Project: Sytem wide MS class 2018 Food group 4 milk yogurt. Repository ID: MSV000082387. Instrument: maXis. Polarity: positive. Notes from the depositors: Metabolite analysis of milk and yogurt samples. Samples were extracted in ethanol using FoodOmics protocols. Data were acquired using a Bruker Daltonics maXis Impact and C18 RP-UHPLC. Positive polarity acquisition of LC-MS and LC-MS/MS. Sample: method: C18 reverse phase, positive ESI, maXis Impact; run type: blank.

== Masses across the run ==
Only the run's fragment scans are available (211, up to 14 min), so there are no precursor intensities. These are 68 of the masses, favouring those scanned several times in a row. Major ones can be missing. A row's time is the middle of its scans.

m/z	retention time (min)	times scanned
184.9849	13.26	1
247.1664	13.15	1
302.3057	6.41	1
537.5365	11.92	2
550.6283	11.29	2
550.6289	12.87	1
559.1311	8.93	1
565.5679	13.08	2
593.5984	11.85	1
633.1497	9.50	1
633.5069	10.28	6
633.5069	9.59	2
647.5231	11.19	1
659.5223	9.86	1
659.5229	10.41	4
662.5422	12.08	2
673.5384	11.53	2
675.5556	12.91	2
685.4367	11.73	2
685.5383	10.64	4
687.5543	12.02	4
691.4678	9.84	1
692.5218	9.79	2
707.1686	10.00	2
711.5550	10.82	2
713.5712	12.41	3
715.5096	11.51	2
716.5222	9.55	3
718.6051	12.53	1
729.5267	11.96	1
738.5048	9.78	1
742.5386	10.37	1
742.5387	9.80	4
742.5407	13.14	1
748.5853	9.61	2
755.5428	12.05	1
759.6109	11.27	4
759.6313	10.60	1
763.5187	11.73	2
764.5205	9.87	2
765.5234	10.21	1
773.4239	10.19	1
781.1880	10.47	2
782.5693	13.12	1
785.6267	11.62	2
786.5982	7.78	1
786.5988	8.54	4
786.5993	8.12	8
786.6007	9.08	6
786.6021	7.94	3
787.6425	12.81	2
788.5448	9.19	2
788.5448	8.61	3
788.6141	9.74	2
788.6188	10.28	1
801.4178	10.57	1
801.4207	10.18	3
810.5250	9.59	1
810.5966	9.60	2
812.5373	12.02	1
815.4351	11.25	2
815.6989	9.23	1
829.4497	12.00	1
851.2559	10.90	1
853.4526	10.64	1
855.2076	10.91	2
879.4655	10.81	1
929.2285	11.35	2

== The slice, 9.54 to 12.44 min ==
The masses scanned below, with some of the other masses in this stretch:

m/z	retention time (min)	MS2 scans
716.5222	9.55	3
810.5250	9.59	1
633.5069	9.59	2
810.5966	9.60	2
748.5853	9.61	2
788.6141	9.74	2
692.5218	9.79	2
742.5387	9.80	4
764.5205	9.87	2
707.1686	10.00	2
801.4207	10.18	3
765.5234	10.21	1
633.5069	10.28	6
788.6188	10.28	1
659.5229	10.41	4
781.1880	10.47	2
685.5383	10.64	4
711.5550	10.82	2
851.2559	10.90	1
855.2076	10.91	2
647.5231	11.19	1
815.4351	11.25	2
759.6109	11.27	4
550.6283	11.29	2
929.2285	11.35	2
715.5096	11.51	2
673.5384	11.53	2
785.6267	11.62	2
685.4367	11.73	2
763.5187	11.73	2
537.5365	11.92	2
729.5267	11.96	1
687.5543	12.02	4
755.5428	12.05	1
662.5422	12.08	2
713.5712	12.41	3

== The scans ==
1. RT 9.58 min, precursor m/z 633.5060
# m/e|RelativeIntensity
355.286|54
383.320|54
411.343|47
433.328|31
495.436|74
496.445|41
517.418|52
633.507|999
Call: Ion formula C37H70NaO6+; adduct and structure open. This scan alone may not settle the call.

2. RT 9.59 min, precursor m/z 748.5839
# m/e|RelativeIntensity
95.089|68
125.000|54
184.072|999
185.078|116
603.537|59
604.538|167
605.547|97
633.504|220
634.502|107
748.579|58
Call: [M+H]+ of PC 33:0, C41H82NO8P (rule-based lipid annotation).
Fragment ions: 125.000 = C2H6O4P+; 603.537 = C39H71O4+; 748.579 = C41H83NO8P+ precursor

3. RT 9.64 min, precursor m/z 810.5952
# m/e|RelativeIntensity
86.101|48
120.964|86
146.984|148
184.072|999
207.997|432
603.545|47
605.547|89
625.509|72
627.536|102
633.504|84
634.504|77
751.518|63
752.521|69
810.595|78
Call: Tentative composition C44H86NNaO8P+. This scan alone may not settle the call.

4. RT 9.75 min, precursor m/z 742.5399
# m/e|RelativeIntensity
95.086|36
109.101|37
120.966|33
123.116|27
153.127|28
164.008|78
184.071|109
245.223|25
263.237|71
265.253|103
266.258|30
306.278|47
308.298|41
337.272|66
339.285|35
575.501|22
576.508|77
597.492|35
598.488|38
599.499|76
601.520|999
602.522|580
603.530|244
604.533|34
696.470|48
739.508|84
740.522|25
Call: Ion formula C41H77NO8P+; adduct and structure open. Class: Glycerophospholipids. This scan alone may not settle the call.
Fragment ions: 263.237 = C18H31O+; 265.253 = C18H33O+; 306.278 = C20H36NO+; 601.520 = C39H69O4+ (loss of C2H8NO4P)

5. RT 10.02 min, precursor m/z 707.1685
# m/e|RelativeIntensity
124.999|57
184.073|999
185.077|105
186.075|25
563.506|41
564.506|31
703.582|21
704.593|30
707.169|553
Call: Reads as siloxane background ion. This scan alone may not settle the call.

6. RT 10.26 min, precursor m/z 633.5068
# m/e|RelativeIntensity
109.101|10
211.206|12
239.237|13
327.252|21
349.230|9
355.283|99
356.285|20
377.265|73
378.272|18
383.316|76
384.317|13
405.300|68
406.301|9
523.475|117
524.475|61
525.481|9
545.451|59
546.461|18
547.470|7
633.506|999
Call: Ion formula C37H70NaO6+; adduct and structure open.

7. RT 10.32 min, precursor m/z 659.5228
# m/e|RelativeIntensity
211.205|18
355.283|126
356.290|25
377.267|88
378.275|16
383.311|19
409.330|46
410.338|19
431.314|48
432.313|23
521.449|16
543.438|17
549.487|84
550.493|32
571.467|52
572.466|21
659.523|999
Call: Tentative composition C39H72NaO6+.
Fragment ions: 211.205 = C14H27O+; 431.314 = C25H44NaO4+; 543.438 = C33H60NaO4+ (loss of C6H12O2); 571.467 = C35H64NaO4+ (loss of C4H8O2); 659.523 = C39H72NaO6+ precursor

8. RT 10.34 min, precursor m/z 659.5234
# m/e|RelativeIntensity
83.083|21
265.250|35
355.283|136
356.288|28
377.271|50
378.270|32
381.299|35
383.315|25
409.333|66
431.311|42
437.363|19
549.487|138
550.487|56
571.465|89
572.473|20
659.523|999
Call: Tentative composition C39H72NaO6+.
Fragment ions: 265.250 = C16H34NaO+; 409.333 = C25H45O4+; 431.311 = C25H44NaO4+; 437.363 = C27H49O4+; 659.523 = C39H72NaO6+ precursor

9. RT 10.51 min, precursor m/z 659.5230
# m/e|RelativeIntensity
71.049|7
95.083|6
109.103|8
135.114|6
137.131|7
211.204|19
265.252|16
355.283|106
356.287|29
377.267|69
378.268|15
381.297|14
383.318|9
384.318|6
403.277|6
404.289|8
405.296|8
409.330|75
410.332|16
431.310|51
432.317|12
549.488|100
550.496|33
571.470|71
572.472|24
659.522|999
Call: Tentative composition C39H72NaO6+.
Fragment ions: 71.049 = C4H7O+; 265.252 = C18H33O+; 381.297 = C21H42NaO4+; 405.296 = C23H42NaO4+; 659.522 = C39H72NaO6+ precursor

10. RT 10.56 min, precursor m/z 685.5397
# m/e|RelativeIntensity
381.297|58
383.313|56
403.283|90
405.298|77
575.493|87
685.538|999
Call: Tentative composition C41H74NaO6+.
Fragment ions: 381.297 = C21H42NaO4+; 383.313 = C21H44NaO4+; 685.538 = C41H74NaO6+ precursor

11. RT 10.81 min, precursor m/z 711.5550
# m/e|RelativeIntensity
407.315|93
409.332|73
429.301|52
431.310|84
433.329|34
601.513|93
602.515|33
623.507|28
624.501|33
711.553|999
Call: Tentative composition C43H76NaO6+. This scan alone may not settle the call.

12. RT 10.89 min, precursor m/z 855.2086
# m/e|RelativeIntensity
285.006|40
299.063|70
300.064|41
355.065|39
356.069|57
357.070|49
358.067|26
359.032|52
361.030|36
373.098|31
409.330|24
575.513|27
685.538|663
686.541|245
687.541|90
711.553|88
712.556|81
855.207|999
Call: Reads as siloxane background ion. This scan alone may not settle the call.

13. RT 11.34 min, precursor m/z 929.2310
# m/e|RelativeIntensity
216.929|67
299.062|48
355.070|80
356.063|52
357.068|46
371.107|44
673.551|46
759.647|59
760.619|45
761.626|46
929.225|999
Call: Reads as siloxane background ion. This scan alone may not settle the call.

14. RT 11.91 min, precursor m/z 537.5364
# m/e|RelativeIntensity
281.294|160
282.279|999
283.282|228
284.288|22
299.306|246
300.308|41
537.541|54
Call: Tentatively N-[2-(hexadecanoylamino)ethyl]hexadecanamide, CCCCCCCCCCCCCCCC(=O)NCCNC(=O)CCCCCCCCCCCCCCC or a related isomer (C34H68N2O2, [M+H]+).
Fragment ions: 282.279 = C18H36NO+; 299.306 = C18H39N2O+; 537.541 = C34H69N2O2+ precursor

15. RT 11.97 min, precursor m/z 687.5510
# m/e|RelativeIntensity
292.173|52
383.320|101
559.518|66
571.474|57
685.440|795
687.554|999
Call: Tentative composition C41H76NaO6+. This scan alone may not settle the call.

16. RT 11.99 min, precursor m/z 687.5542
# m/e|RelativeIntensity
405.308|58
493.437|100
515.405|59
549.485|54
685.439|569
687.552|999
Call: Tentative composition C41H76NaO6+.

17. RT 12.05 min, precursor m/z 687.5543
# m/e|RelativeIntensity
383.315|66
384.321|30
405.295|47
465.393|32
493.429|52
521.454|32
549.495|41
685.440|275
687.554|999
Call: Ion formula C41H76NaO6+; adduct and structure open.

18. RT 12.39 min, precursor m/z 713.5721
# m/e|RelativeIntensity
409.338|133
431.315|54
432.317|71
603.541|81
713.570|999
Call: Tentative composition C43H78NaO6+. This scan alone may not settle the call.

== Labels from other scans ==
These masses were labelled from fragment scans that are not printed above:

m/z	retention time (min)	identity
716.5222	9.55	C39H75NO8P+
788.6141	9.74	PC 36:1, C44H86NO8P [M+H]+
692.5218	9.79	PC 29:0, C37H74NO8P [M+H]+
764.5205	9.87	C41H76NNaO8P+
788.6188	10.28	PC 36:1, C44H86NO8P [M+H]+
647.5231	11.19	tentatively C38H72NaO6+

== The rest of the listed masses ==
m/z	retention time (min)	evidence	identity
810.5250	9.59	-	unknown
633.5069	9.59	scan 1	probably C37H70NaO6+
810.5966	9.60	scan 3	tentatively C44H86NNaO8P+
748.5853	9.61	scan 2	PC 33:0, C41H82NO8P [M+H]+
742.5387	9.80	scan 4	probably C41H77NO8P+
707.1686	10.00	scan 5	probably a siloxane background ion
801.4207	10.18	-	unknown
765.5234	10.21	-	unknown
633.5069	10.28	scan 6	probably C37H70NaO6+
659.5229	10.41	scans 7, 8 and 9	tentatively C39H72NaO6+
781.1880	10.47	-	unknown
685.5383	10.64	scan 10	tentatively C41H74NaO6+
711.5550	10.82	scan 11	tentatively C43H76NaO6+
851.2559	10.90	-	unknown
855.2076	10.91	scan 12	probably a siloxane background ion
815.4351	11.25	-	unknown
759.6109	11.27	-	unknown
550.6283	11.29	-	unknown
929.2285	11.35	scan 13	probably a siloxane background ion
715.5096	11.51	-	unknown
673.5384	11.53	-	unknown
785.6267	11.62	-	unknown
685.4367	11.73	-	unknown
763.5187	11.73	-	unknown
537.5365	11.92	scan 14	tentatively N-[2-(hexadecanoylamino)ethyl]hexadecanamide or an isomer, C34H68N2O2 [M+H]+, usually a lab contaminant
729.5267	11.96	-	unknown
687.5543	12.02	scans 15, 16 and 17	tentatively C41H76NaO6+
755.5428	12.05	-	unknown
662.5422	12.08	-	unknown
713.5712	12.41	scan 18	tentatively C43H78NaO6+